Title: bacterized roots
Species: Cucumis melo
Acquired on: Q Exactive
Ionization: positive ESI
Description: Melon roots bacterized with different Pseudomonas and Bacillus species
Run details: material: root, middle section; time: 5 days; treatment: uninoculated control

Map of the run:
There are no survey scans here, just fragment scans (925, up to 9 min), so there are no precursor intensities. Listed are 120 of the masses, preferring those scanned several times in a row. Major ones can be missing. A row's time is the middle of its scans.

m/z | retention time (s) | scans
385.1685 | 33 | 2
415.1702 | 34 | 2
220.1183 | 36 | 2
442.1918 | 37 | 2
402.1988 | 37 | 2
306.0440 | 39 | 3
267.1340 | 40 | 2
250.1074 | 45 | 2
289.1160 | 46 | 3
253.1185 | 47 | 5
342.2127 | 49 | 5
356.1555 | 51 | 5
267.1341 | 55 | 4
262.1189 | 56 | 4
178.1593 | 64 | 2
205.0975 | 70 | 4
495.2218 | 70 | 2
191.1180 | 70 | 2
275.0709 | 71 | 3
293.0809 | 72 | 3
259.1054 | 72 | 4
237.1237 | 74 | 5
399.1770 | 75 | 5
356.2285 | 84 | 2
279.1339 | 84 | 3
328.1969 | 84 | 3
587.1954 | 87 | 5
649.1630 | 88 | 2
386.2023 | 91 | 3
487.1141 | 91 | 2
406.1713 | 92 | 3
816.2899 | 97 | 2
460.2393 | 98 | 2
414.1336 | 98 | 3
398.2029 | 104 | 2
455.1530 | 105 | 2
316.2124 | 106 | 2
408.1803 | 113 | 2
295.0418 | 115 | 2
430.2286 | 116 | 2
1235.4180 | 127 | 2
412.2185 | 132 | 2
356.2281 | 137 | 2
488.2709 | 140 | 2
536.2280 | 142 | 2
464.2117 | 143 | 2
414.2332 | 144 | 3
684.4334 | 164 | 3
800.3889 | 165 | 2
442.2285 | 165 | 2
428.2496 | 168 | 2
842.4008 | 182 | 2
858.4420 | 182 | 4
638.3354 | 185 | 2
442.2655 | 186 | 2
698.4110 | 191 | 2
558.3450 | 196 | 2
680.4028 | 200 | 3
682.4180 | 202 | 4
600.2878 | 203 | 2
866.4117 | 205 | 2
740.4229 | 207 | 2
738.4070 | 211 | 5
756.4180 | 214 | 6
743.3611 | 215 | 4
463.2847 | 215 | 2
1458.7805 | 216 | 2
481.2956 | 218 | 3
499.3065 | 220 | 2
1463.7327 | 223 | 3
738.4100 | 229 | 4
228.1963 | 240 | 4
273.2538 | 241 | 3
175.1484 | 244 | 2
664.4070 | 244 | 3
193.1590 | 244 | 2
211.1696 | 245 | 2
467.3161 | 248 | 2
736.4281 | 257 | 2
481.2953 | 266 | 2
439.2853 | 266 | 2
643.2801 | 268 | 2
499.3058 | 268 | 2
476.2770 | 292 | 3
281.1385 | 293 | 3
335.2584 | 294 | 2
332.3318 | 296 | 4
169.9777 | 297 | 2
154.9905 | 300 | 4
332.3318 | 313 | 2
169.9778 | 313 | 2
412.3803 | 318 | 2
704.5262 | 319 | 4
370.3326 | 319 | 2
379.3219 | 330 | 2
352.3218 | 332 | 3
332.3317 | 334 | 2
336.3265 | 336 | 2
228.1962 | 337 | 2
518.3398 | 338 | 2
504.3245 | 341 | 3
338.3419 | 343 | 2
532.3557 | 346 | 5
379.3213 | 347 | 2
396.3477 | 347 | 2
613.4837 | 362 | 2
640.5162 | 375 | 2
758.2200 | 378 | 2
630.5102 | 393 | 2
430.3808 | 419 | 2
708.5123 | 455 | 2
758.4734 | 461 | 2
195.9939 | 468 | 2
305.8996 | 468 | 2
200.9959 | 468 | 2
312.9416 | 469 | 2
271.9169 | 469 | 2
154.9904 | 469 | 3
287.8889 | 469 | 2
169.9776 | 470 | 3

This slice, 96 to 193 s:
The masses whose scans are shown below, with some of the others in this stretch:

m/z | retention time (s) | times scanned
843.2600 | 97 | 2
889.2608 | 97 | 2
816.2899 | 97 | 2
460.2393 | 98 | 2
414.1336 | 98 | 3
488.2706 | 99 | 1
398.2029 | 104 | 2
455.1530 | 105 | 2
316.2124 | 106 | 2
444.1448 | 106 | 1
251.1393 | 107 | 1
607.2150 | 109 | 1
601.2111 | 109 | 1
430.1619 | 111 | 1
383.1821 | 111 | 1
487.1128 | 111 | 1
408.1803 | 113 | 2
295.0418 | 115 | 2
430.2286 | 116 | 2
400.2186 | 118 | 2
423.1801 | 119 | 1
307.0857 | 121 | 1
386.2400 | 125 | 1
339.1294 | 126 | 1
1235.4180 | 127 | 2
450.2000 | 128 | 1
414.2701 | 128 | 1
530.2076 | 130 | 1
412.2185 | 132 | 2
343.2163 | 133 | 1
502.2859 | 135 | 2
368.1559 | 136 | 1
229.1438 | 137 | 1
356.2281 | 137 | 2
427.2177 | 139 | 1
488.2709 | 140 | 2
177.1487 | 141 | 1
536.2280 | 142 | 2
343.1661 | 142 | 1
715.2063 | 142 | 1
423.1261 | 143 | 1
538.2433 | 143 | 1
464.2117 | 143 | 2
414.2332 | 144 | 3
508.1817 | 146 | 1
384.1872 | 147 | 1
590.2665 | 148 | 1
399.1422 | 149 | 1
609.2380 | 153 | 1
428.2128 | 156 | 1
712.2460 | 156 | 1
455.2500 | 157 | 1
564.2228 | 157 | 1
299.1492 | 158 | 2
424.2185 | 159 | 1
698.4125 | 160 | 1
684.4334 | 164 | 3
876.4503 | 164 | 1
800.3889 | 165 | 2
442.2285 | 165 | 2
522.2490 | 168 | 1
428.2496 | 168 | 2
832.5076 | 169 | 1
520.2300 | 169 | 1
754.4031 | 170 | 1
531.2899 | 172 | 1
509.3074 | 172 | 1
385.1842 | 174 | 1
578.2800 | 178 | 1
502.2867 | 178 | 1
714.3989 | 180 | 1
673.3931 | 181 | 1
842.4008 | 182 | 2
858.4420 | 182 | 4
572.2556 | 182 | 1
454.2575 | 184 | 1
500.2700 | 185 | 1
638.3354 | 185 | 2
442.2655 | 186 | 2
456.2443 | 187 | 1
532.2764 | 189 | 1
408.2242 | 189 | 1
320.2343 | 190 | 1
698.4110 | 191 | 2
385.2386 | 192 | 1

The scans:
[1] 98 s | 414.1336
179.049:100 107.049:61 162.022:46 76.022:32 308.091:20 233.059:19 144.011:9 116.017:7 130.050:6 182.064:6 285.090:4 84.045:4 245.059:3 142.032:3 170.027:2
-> The ion is C17H24N3O7S+.
Peaks: 76.022: C2H6NS+ | 107.049: C7H7O+ | 116.017: C4H6NOS+ | 130.050: C5H8NO3+ | 144.011: C5H6NO2S+ | 162.022: C5H8NO3S+ | 182.064: C9H12NOS+ | 285.090: C12H17N2O4S+ | 308.091: C10H18N3O6S+

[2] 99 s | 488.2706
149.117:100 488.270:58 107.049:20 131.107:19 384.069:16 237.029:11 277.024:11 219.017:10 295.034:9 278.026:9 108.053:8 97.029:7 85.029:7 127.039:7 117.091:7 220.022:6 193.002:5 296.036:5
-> The ion is C20H42NO12+.
Peaks: 85.029: C4H5O2+ | 97.029: C5H5O2+ | 107.049: C7H7O+ | 117.091: C6H13O2+ | 127.039: C6H7O3+ | 131.107: C7H15O2+ | 149.117: C7H17O3+ | 488.270: C20H42NO12+ precursor

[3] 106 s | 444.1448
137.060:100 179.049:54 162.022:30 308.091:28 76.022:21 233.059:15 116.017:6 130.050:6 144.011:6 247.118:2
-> C18H25N3O8S, [M+H]+, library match (level 2). SMILES COc1cc(CNC(CCC(=O)NC(CS)C(=O)NCC(=O)O)C(=O)O)ccc1O.
Peaks: 76.022: C2H6NS+ | 116.017: C4H6NOS+ | 130.050: C5H8NO3+ | 137.060: C8H9O2+ from *Cc1ccc(O)c(OC)c1 | 144.011: C5H6NO2S+ | 162.022: C5H8NO3S+ from *C(CS)C(=O)NCC(=O)O | 308.091: C10H18N3O6S+ from *NC(CCC(=O)NC(CS)C(=O)NCC(=O)O)C(=O)O

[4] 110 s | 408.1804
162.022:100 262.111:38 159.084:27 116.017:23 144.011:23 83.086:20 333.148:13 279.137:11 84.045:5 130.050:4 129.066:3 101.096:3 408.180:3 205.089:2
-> Level 3: related to the [M+H]+ ion of S-hexyl-glutathione, CCCCCCSCC(NC(=O)CCC(N)C(=O)O)C(=O)NCC(=O)O, with +O (+15.9949 Da). Likely C16H29N3O7S, observed as [M+H]+. Treat the relationship as a lead only.
Peaks: 83.086: C6H11+ | 84.045: C4H6NO+ | 101.096: C6H13O+ | 116.017: C4H6NOS+ | 129.066: C5H9N2O2+ | 130.050: C5H8NO3+ | 144.011: C5H6NO2S+ | 159.084: C8H15OS+ | 162.022: C5H8NO3S+ | 205.089: C9H17O3S+ | 262.111: C11H20NO4S+ | 279.137: C11H23N2O4S+ | 333.148: C14H25N2O5S+ loss of C2H5NO2 | 408.180: C16H30N3O7S+ precursor

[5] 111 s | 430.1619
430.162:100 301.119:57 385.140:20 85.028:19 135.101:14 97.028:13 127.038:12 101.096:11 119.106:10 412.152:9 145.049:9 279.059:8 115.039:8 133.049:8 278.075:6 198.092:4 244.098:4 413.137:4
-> Appears at about the same time as scan 4, and the two masses fit one molecule, C16H29N3O7S, as [M+H]+ there and [M+Na]+ here. [M+Na]+ of C16H29N3O7S; a weak lead is CCCCCC(O)SCC(NC(=O)CCC(N)C(=O)O)C(=O)NCC(=O)O or something close to it.
Peaks: 85.028: C4H5O2+ | 97.028: C5H5O2+ | 101.096: C6H13O+ | 115.039: C5H7O3+ | 119.106: C6H15O2+ | 127.038: C6H7O3+ | 133.049: C5H9O4+ | 135.101: C6H15O3+ | 145.049: C6H9O4+ | 244.098: C9H19NNaO3S+ | 301.119: C11H22N2NaO4S+ | 385.140: C15H26N2NaO6S+ loss of CH3NO | 412.152: C16H27N3NaO6S+ loss of H2O | 413.137: C16H26N2NaO7S+ loss of NH3 | 430.162: C16H29N3NaO7S+ precursor

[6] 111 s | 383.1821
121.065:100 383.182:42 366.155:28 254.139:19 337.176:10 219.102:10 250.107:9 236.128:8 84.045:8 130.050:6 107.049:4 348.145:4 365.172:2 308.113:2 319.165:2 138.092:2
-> C18H27N2O7+; most likely C18H26N2O7 as [M+H]+. No structure assigned. Class: Carboxylic acids and derivatives.
Peaks: 84.045: C4H6NO+ | 107.049: C7H7O+ | 121.065: C8H9O+ | 130.050: C5H8NO3+ | 219.102: C13H15O3+ | 236.128: C13H18NO3+ | 250.107: C13H16NO4+ | 254.139: C13H20NO4+ | 337.176: C17H25N2O5+ loss of CH2O2 | 366.155: C18H24NO7+ loss of NH3 | 383.182: C18H27N2O7+ precursor

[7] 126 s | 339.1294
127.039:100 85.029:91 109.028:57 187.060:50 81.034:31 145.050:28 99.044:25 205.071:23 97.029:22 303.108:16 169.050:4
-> C13H23O10+; most likely C13H22O10 as [M+H]+. No structure assigned.
Peaks: 81.034: C5H5O+ | 85.029: C4H5O2+ | 97.029: C5H5O2+ | 99.044: C5H7O2+ | 109.028: C6H5O2+ | 127.039: C6H7O3+ | 145.050: C6H9O4+ | 169.050: C8H9O4+ | 187.060: C8H11O5+ | 205.071: C8H13O6+ | 303.108: C13H19O8+ loss of 2 H2O

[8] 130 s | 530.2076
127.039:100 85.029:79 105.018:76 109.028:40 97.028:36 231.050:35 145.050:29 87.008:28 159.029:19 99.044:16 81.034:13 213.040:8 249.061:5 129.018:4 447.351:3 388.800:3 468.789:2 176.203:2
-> C20H36NO15+; most likely C20H32O15 as [M+NH4]+. No structure assigned.
Peaks: 81.034: C5H5O+ | 85.029: C4H5O2+ | 87.008: C3H3O3+ | 97.028: C5H5O2+ | 99.044: C5H7O2+ | 105.018: C3H5O4+ | 109.028: C6H5O2+ | 127.039: C6H7O3+ | 145.050: C6H9O4+ | 159.029: C6H7O5+ | 213.040: C9H9O6+ | 231.050: C9H11O7+ | 249.061: C9H13O8+

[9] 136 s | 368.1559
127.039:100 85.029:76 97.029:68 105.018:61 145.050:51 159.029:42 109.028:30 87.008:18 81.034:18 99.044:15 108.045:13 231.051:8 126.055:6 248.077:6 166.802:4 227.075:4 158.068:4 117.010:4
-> C14H26NO10+; most likely C14H22O10 as [M+NH4]+. No structure assigned.
Peaks: 81.034: C5H5O+ | 85.029: C4H5O2+ | 87.008: C3H3O3+ | 97.029: C5H5O2+ | 99.044: C5H7O2+ | 105.018: C3H5O4+ | 109.028: C6H5O2+ | 127.039: C6H7O3+ | 145.050: C6H9O4+ | 159.029: C6H7O5+ | 248.077: C9H14NO7+

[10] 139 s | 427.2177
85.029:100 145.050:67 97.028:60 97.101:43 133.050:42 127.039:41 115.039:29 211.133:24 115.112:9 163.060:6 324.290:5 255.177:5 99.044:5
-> C18H35O11+; most likely C18H34O11 as [M+H]+. No structure assigned.
Peaks: 85.029: C4H5O2+ | 97.028: C5H5O2+ | 97.101: C7H13+ | 99.044: C5H7O2+ | 115.039: C5H7O3+ | 115.112: C7H15O+ | 127.039: C6H7O3+ | 133.050: C5H9O4+ | 145.050: C6H9O4+ | 163.060: C6H11O5+ | 211.133: C12H19O3+

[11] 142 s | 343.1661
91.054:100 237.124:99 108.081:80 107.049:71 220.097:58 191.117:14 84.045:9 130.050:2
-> C19H23N2O4+; most likely C19H22N2O4 as [M+H]+. No structure assigned.
Peaks: 84.045: C4H6NO+ | 91.054: C7H7+ | 107.049: C7H7O+ | 108.081: C7H10N+ | 191.117: C11H15N2O+ | 220.097: C12H14NO3+ | 237.124: C12H17N2O3+
Structure candidates for C19H22N2O4 [M+H]+, most likely first: O=C(CCC(NCc1ccccc1O)C(=O)O)NCc1ccccc1 (in silico) (0.13) | something else (0.87)

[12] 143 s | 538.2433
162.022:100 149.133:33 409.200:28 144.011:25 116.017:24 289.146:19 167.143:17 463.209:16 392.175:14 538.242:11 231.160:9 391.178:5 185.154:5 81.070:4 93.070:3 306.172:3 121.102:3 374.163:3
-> C22H40N3O10S+; most likely C22H39N3O10S as [M+H]+. No structure assigned. Class: Carboxylic acids and derivatives.
Peaks: 116.017: C4H6NOS+ | 144.011: C5H6NO2S+ | 149.133: C11H17+ | 162.022: C5H8NO3S+ | 167.143: C11H19O+ | 185.154: C11H21O2+ | 231.160: C12H23O4+ | 289.146: C14H25O4S+ | 391.178: C18H31O7S+ | 392.175: C17H30NO7S+ | 409.200: C17H33N2O7S+ | 538.242: C22H40N3O10S+ precursor

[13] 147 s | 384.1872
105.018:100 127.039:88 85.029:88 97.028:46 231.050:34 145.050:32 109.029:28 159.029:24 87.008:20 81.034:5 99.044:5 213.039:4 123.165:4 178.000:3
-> C15H30NO10+; most likely C15H26O10 as [M+NH4]+. No structure assigned.
Peaks: 81.034: C5H5O+ | 85.029: C4H5O2+ | 87.008: C3H3O3+ | 97.028: C5H5O2+ | 99.044: C5H7O2+ | 105.018: C3H5O4+ | 109.029: C6H5O2+ | 127.039: C6H7O3+ | 145.050: C6H9O4+ | 159.029: C6H7O5+
Structure candidates for C15H26O10 [M+NH4]+, most likely first: CCCCOCCOC1OC(COC(=O)CC(=O)O)C(O)C(O)C1O (in silico) (0.19) | something else (0.81)

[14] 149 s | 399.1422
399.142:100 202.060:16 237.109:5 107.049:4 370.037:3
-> C20H24NaO7+; most likely C20H24O7 as [M+Na]+. No structure assigned.
Peaks: 107.049: C7H7O+ | 202.060: C10H11NaO3+• | 237.109: C11H18NaO4+ | 399.142: C20H24NaO7+ precursor
Structure candidates for C20H24O7 [M+Na]+, most likely first: COc1cc(C(O)C(CO)Oc2ccc(C=CCO)cc2OC)ccc1O (0.35) | something else (0.65)

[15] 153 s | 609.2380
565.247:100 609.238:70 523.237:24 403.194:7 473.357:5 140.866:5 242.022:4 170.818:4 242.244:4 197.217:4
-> C24H42NaO16+; most likely C24H42O16 as [M+Na]+. No structure assigned.
Peaks: 403.194: C17H32NaO9+ | 523.237: C21H40NaO13+ loss of C3H2O3 | 565.247: C23H42NaO14+ loss of CO2 | 609.238: C24H42NaO16+ precursor

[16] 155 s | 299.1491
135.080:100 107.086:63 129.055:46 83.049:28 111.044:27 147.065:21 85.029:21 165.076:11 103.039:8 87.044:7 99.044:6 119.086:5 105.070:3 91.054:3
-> C15H23O6+; most likely C15H22O6 as [M+H]+. No structure assigned.
Peaks: 83.049: C5H7O+ | 85.029: C4H5O2+ | 87.044: C4H7O2+ | 99.044: C5H7O2+ | 103.039: C4H7O3+ | 107.086: C8H11+ | 111.044: C6H7O2+ | 119.086: C9H11+ | 129.055: C6H9O3+ | 135.080: C9H11O+ | 147.065: C6H11O4+ | 165.076: C6H13O5+
Structure candidates for C15H22O6 [M+H]+, most likely first: Cc1ccc(C2OCC(O)C(C(O)C(O)CO)O2)cc1C (0.17) | Cc1ccc(C2OC(CO)C(O)C(C(O)CO)O2)cc1C (0.08) | Cc1ccc(C2OCC(O)C(C(O)C(O)CO)O2)c(C)c1 (0.06) | something else (0.69)

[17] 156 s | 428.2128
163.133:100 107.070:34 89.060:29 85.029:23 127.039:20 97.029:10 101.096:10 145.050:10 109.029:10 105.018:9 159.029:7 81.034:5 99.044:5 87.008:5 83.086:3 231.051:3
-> C17H34NO11+; most likely C17H30O11 as [M+NH4]+. No structure assigned.
Peaks: 81.034: C5H5O+ | 85.029: C4H5O2+ | 87.008: C3H3O3+ | 89.060: C4H9O2+ | 97.029: C5H5O2+ | 99.044: C5H7O2+ | 101.096: C6H13O+ | 105.018: C3H5O4+ | 107.070: C4H11O3+ | 109.029: C6H5O2+ | 127.039: C6H7O3+ | 145.050: C6H9O4+ | 159.029: C6H7O5+ | 163.133: C8H19O3+
Structure candidates for C17H30O11 [M+NH4]+, most likely first: CCCCOCCOCCOC1OC(COC(=O)CC(=O)O)C(O)C(O)C1O (in silico) (0.22) | something else (0.78)

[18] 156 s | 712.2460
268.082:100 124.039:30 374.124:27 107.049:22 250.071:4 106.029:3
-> Formula only (level 4): ion C32H42NO17+; adduct uncertain.
Peaks: 107.049: C7H7O+ | 250.071: C12H12NO5+ | 268.082: C12H14NO6+ | 374.124: C19H20NO7+

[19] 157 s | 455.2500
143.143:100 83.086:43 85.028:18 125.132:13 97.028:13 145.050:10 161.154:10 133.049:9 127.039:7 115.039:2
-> The ion is C20H39O11+. Class: Fatty Acyls.
Peaks: 83.086: C6H11+ | 85.028: C4H5O2+ | 97.028: C5H5O2+ | 125.132: C9H17+ | 127.039: C6H7O3+ | 133.049: C5H9O4+ | 143.143: C9H19O+ | 145.050: C6H9O4+ | 161.154: C9H21O2+

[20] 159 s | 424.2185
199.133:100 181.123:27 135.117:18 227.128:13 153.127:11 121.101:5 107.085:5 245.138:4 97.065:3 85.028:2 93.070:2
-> C18H34NO10+; most likely C18H30O10 as [M+NH4]+. No structure assigned.
Peaks: 107.085: C8H11+ | 121.101: C9H13+ | 135.117: C10H15+ | 153.127: C10H17O+ | 181.123: C11H17O2+ | 199.133: C11H19O3+ | 227.128: C12H19O4+

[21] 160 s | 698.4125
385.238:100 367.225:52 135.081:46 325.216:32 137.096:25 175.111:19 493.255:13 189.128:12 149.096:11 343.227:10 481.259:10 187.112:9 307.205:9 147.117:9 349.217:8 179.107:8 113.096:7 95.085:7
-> C36H60NO12+; most likely C36H56O12 as [M+NH4]+. No structure assigned.
Peaks: 95.085: C7H11+ | 113.096: C7H13O+ | 135.081: C9H11O+ | 137.096: C9H13O+ | 147.117: C11H15+ | 149.096: C10H13O+ | 175.111: C12H15O+ | 179.107: C11H15O2+ | 187.112: C13H15O+ | 189.128: C13H17O+ | 307.205: C22H27O+ | 325.216: C22H29O2+ | 343.227: C22H31O3+ | 349.217: C24H29O2+ | 367.225: C24H31O3+ | 385.238: C24H33O4+
Structure candidates for C36H56O12 [M+NH4]+, most likely first: CC(C)(O)C=CC(O)C(C)(O)C1C(O)CC2(C)C3CC=C4C(CC(OC5OC(CO)C(O)C(O)C5O)C(=O)C4(C)C)C3(C)C(=O)CC12C (in silico) (0.11) | something else (0.89)

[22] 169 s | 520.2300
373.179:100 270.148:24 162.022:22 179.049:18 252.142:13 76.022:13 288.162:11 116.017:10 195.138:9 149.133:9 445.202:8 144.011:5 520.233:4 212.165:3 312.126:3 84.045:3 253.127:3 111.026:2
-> C22H38N3O9S+; most likely C22H37N3O9S as [M+H]+. No structure assigned.
Peaks: 76.022: C2H6NS+ | 116.017: C4H6NOS+ | 144.011: C5H6NO2S+ | 149.133: C11H17+ | 162.022: C5H8NO3S+ | 195.138: C12H19O2+ | 252.142: C14H22NOS+ | 288.162: C14H26NO3S+ | 373.179: C17H29N2O5S+ | 445.202: C20H33N2O7S+ loss of C2H5NO2 | 520.233: C22H38N3O9S+ precursor

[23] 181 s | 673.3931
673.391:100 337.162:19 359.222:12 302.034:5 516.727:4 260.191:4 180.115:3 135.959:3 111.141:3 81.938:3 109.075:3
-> C36H58NaO10+; most likely C36H58O10 as [M+Na]+. No structure assigned.
Peaks: 180.115: C11H16O2+• | 337.162: C16H26NaO6+ | 359.222: C22H31O4+ | 673.391: C36H58NaO10+ precursor

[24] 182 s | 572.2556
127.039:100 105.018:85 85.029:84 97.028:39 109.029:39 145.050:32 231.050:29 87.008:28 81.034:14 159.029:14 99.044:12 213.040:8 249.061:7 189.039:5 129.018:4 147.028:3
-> C23H42NO15+; most likely C23H38O15 as [M+NH4]+. No structure assigned.
Peaks: 81.034: C5H5O+ | 85.029: C4H5O2+ | 87.008: C3H3O3+ | 97.028: C5H5O2+ | 99.044: C5H7O2+ | 105.018: C3H5O4+ | 109.029: C6H5O2+ | 127.039: C6H7O3+ | 145.050: C6H9O4+ | 159.029: C6H7O5+ | 189.039: C7H9O6+ | 213.040: C9H9O6+ | 231.050: C9H11O7+ | 249.061: C9H13O8+

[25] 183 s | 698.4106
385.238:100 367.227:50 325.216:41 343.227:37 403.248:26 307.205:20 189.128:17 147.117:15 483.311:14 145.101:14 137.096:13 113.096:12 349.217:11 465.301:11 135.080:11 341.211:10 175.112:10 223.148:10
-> C36H60NO12+; most likely C36H56O12 as [M+NH4]+. No structure assigned.
Peaks: 113.096: C7H13O+ | 135.080: C9H11O+ | 137.096: C9H13O+ | 145.101: C11H13+ | 147.117: C11H15+ | 175.112: C12H15O+ | 189.128: C13H17O+ | 223.148: C17H19+ | 307.205: C22H27O+ | 325.216: C22H29O2+ | 341.211: C22H29O3+ | 343.227: C22H31O3+ | 349.217: C24H29O2+ | 367.227: C24H31O3+ | 385.238: C24H33O4+ | 403.248: C24H35O5+
Structure candidates for C36H56O12 [M+NH4]+, most likely first: CC(C)(O)C=CC(O)C(C)(O)C1C(O)CC2(C)C3CC=C4C(CC(OC5OC(CO)C(O)C(O)C5O)C(=O)C4(C)C)C3(C)C(=O)CC12C (in silico) (0.11) | CC1(C)C(=O)C(OC2OC(CO)C(O)C(O)C2O)CC2C1=CCC1C2(C)C(=O)CC2(C)C(C3(C)OC(C(C)(C)O)CC3O)C(O)CC12C (0.06) | CC(=CC1CC(C)(O)C2C(CC3(C)C4C(O)C=C5C(CC(OC6OC(CO)C(O)C(O)C6O)C(O)C5(C)C)C4(C)C(=O)CC23C)O1)CO (0.04) | something else (0.79)

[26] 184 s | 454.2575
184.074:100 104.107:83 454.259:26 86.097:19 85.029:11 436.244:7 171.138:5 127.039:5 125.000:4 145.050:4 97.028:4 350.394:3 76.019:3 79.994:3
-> C20H41NO8P+; most likely C20H40NO8P as [M+H]+. No structure assigned.
Peaks: 85.029: C4H5O2+ | 86.097: C5H12N+ | 104.107: C5H14NO+ | 125.000: C2H6O4P+ | 127.039: C6H7O3+ | 145.050: C6H9O4+ | 171.138: C10H19O2+ | 184.074: C5H15NO4P+ | 436.244: C20H39NO7P+ loss of H2O | 454.259: C20H41NO8P+ precursor

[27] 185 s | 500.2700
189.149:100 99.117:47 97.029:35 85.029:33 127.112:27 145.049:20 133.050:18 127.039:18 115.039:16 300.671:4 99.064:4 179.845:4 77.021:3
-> C21H42NO12+; most likely C21H38O12 as [M+NH4]+. No structure assigned. Class: Fatty Acyls.
Peaks: 85.029: C4H5O2+ | 97.029: C5H5O2+ | 99.117: C7H15+ | 115.039: C5H7O3+ | 127.039: C6H7O3+ | 127.112: C8H15O+ | 133.050: C5H9O4+ | 145.049: C6H9O4+ | 189.149: C10H21O3+

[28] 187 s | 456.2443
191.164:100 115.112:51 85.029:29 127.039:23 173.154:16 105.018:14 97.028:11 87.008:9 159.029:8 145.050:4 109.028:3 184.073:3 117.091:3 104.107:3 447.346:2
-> C19H38NO11+; most likely C19H34O11 as [M+NH4]+. No structure assigned.
Peaks: 85.029: C4H5O2+ | 87.008: C3H3O3+ | 97.028: C5H5O2+ | 105.018: C3H5O4+ | 115.112: C7H15O+ | 127.039: C6H7O3+ | 145.050: C6H9O4+ | 159.029: C6H7O5+ | 173.154: C10H21O2+ | 191.164: C10H23O3+

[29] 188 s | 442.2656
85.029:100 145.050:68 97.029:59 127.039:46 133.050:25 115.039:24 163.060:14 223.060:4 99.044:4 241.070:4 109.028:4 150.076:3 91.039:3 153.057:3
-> C19H36O10, seen as [M+NH4]+. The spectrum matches 2-octoxy-6-[[(2S,3R,4S,5R)-3,4,5-trihydroxyoxan-2-yl]oxymethyl]oxane-3,4,5-triol, CCCCCCCCOC1OC(COC2OCC(O)C(O)C2O)C(O)C(O)C1O (MSI level 2). Stereochemistry is not determined.
Peaks: 85.029: C4H5O2+ | 91.039: C3H7O3+ | 97.029: C5H5O2+ | 99.044: C5H7O2+ | 109.028: C6H5O2+ | 115.039: C5H7O3+ | 127.039: C6H7O3+ | 133.050: C5H9O4+ | 145.050: C6H9O4+ | 150.076: C5H12NO4+ | 163.060: C6H11O5+ | 223.060: C11H11O5+

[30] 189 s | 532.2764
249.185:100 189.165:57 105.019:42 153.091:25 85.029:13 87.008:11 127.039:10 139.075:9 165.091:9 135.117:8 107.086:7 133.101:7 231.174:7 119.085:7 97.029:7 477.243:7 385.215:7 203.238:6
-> C25H42NO11+; most likely C25H38O11 as [M+NH4]+. No structure assigned.
Peaks: 85.029: C4H5O2+ | 87.008: C3H3O3+ | 97.029: C5H5O2+ | 105.019: C3H5O4+ | 107.086: C8H11+ | 119.085: C9H11+ | 127.039: C6H7O3+ | 133.101: C10H13+ | 135.117: C10H15+ | 139.075: C8H11O2+ | 153.091: C9H13O2+ | 165.091: C10H13O2+ | 189.165: C14H21+ | 231.174: C16H23O+ | 249.185: C16H25O2+

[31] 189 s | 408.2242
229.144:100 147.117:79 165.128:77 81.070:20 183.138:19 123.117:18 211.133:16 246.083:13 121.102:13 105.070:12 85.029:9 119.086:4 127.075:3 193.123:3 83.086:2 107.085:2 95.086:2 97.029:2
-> C18H34NO9+; most likely C18H30O9 as [M+NH4]+. No structure assigned.
Peaks: 81.070: C6H9+ | 85.029: C4H5O2+ | 105.070: C8H9+ | 121.102: C9H13+ | 123.117: C9H15+ | 147.117: C11H15+ | 165.128: C11H17O+ | 183.138: C11H19O2+ | 211.133: C12H19O3+ | 229.144: C12H21O4+ | 246.083: C6H16NO9+

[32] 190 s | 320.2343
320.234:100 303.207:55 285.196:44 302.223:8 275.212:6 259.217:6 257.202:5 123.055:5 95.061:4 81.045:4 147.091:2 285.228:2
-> The ion is C18H30N3O2+.
Peaks: 81.045: C4H5N2+ | 95.061: C5H7N2+ | 123.055: C6H7N2O+ | 257.202: C17H25N2+ loss of CH5NO2 | 259.217: C17H27N2+ loss of CH3NO2 | 275.212: C17H27N2O+ loss of CH3NO | 285.196: C18H25N2O+ loss of H2O + NH3 | 302.223: C18H28N3O+ loss of H2O | 303.207: C18H27N2O2+ loss of NH3 | 320.234: C18H30N3O2+ precursor

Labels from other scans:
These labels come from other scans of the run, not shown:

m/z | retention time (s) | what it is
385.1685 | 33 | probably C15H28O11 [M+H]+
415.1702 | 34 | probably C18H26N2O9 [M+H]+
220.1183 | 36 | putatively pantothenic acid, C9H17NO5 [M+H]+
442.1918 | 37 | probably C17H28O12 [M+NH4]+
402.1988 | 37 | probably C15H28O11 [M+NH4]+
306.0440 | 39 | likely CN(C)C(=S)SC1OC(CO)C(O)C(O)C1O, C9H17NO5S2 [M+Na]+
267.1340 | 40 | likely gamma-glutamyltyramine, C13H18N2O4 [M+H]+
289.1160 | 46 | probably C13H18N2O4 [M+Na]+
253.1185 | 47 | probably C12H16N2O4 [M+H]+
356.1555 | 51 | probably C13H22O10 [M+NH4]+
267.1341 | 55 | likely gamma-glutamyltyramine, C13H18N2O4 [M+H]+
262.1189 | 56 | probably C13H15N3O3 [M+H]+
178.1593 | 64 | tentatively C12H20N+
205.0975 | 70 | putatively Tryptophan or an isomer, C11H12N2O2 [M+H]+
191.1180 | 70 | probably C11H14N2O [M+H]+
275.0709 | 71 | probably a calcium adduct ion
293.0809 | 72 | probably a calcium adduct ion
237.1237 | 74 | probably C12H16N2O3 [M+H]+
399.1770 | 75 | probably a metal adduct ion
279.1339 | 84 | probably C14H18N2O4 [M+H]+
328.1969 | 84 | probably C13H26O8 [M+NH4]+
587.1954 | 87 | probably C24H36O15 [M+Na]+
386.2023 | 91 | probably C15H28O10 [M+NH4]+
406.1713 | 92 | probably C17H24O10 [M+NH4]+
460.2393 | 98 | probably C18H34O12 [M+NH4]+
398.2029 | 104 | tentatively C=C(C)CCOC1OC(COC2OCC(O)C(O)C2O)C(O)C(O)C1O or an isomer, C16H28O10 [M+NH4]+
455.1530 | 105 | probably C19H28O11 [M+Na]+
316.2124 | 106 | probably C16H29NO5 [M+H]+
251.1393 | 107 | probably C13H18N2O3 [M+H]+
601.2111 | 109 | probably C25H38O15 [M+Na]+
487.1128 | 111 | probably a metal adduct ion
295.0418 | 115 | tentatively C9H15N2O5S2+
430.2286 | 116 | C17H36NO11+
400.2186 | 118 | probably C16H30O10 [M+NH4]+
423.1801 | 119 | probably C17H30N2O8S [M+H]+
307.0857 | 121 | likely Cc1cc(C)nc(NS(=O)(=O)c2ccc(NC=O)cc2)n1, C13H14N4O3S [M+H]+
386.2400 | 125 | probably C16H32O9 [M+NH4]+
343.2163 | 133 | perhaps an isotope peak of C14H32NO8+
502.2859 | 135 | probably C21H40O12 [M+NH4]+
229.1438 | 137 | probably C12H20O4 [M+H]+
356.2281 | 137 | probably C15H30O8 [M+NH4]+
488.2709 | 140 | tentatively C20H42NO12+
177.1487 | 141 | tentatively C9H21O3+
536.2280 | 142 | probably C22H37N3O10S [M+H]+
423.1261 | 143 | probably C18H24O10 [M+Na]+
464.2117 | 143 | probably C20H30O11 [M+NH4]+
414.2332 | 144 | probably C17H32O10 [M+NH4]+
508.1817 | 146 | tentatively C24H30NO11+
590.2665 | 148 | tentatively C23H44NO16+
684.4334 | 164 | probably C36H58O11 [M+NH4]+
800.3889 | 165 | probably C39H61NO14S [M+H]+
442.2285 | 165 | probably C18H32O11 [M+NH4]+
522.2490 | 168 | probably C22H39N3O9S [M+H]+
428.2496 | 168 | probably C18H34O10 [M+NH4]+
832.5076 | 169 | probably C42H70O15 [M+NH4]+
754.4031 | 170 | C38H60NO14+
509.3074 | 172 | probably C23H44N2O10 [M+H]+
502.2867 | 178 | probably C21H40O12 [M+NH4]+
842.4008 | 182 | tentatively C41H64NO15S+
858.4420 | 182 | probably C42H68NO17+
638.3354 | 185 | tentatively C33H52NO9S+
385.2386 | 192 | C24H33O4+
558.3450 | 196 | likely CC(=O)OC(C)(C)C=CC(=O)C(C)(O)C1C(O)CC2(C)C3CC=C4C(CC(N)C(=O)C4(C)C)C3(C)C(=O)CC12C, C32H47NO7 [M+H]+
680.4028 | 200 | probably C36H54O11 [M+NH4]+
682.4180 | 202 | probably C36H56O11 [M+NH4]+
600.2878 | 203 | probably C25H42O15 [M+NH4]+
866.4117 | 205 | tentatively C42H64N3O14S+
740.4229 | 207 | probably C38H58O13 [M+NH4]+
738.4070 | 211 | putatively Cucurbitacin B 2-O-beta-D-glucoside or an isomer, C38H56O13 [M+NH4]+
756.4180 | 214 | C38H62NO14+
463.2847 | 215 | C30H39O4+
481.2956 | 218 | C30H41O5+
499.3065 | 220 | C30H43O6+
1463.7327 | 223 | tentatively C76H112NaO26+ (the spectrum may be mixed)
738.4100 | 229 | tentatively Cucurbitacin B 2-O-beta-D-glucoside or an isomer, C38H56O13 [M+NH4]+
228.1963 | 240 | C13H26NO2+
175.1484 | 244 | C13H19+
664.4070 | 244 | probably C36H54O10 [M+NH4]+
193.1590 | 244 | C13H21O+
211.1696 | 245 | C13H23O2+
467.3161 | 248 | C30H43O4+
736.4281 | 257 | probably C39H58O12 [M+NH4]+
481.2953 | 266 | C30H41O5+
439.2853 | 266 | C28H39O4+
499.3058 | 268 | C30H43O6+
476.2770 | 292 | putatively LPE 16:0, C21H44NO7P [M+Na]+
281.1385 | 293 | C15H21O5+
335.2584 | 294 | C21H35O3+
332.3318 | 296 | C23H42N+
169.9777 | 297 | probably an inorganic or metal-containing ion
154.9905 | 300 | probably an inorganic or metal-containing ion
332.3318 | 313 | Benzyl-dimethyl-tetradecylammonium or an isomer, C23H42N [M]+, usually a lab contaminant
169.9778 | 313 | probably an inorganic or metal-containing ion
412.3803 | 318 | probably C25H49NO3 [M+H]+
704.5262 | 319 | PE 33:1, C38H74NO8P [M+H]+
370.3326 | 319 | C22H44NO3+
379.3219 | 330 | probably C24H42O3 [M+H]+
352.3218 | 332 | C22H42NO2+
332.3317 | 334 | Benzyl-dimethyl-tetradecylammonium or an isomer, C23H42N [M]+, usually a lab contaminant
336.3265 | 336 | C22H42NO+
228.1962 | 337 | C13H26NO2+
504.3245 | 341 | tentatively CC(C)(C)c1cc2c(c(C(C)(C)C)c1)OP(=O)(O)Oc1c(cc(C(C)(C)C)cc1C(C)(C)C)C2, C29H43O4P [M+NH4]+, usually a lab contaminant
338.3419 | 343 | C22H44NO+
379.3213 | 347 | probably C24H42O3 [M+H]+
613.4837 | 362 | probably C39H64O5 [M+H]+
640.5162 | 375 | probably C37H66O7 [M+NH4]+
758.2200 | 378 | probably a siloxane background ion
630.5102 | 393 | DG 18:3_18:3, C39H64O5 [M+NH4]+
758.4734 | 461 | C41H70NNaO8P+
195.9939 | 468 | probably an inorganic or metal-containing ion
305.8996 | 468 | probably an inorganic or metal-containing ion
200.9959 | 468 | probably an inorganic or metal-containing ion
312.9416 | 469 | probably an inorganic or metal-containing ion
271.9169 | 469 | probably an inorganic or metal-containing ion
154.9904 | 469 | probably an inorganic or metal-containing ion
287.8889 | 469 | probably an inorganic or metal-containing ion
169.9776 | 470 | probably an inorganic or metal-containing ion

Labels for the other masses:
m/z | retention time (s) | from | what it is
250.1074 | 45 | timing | probably [M+H-NH3]+ of the molecule that gives 267.1340 (likely gamma-glutamyltyramine)
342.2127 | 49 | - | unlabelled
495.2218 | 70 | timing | probably [2M+Na]+ of the molecule that gives 237.1237 (C12H16N2O3)
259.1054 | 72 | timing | probably [M+Na]+ of the molecule that gives 237.1237 (C12H16N2O3)
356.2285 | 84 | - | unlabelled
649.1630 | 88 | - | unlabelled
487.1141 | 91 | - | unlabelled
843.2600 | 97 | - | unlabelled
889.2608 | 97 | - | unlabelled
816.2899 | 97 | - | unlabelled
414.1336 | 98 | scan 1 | C17H24N3O7S+
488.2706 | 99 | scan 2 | C20H42NO12+
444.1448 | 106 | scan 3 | putatively COc1cc(CNC(CCC(=O)NC(CS)C(=O)NCC(=O)O)C(=O)O)ccc1O, C18H25N3O8S [M+H]+
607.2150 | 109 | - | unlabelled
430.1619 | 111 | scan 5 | tentatively CCCCCC(O)SCC(NC(=O)CCC(N)C(=O)O)C(=O)NCC(=O)O or an isomer, C16H29N3O7S [M+Na]+
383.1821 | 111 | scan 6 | probably C18H26N2O7 [M+H]+
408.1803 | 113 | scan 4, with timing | probably [M+H]+ of the molecule that gives 430.1619 (C16H29N3O7S)
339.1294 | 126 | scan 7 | probably C13H22O10 [M+H]+
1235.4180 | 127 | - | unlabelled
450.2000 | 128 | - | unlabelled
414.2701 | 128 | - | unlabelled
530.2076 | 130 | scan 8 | probably C20H32O15 [M+NH4]+
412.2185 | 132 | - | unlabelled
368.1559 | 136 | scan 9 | probably C14H22O10 [M+NH4]+
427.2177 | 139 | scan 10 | probably C18H34O11 [M+H]+
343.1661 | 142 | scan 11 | probably C19H22N2O4 [M+H]+
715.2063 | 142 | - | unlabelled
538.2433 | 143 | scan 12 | probably C22H39N3O10S [M+H]+
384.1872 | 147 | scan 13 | probably C15H26O10 [M+NH4]+
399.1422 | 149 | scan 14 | probably C20H24O7 [M+Na]+
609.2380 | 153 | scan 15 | probably C24H42O16 [M+Na]+
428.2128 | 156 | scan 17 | probably C17H30O11 [M+NH4]+
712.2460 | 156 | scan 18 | C32H42NO17+
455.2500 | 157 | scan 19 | C20H39O11+
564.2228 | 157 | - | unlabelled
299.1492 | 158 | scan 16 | probably C15H22O6 [M+H]+
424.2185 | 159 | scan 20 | probably C18H30O10 [M+NH4]+
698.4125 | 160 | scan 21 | probably C36H56O12 [M+NH4]+
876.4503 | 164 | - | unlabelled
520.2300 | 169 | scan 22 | probably C22H37N3O9S [M+H]+
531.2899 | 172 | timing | probably [M+Na]+ of the molecule that gives 509.3074 (C23H44N2O10)
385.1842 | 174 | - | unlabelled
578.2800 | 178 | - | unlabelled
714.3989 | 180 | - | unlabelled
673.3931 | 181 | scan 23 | probably C36H58O10 [M+Na]+
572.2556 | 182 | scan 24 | probably C23H38O15 [M+NH4]+
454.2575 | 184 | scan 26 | probably C20H40NO8P [M+H]+
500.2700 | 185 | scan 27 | probably C21H38O12 [M+NH4]+
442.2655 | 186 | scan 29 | putatively 2-octoxy-6-[[(2S,3R,4S,5R)-3,4,5-trihydroxyoxan-2-yl]oxymethyl]oxane-3,4,5-triol or an isomer, C19H36O10 [M+NH4]+
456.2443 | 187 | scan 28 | probably C19H34O11 [M+NH4]+
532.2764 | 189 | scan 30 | probably C25H38O11 [M+NH4]+
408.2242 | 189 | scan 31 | probably C18H30O9 [M+NH4]+
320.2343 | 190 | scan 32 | C18H30N3O2+
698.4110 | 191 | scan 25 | probably C36H56O12 [M+NH4]+
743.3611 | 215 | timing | probably [M+Na]+ of the molecule that gives 738.4070 (putatively Cucurbitacin B 2-O-beta-D-glucoside or an isomer)
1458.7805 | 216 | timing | probably [2M+NH4]+ of the molecule that gives 738.4070 (putatively Cucurbitacin B 2-O-beta-D-glucoside or an isomer)
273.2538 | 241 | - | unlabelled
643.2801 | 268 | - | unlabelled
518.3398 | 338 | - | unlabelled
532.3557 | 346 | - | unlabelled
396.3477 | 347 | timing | probably [M+NH4]+ of the molecule that gives 379.3213 (C24H42O3)
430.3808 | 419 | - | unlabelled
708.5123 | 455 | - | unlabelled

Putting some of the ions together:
- At 40 s, 2 masses probably come from one molecule, likely gamma-glutamyltyramine (C13H18N2O4): 267.1340 [M+H]+ and 250.1074 [M+H-NH3]+.
- At 74 s, 3 masses probably come from one molecule, C12H16N2O3: 237.1237 [M+H]+, 259.1054 [M+Na]+ and 495.2218 [2M+Na]+.
- At 111 s, 2 masses probably come from one molecule, tentatively CCCCCC(O)SCC(NC(=O)CCC(N)C(=O)O)C(=O)NCC(=O)O or an isomer (C16H29N3O7S): 430.1619 [M+Na]+ and 408.1803 [M+H]+.
- At 172 s, 2 masses probably come from one molecule, C23H44N2O10: 509.3074 [M+H]+ and 531.2899 [M+Na]+.
- At 211 s, 3 masses probably come from one molecule, putatively Cucurbitacin B 2-O-beta-D-glucoside or an isomer (C38H56O13): 738.4070 [M+NH4]+, 743.3611 [M+Na]+ and 1458.7805 [2M+NH4]+.
- At 347 s, 2 masses probably come from one molecule, C24H42O3: 379.3213 [M+H]+ and 396.3477 [M+NH4]+.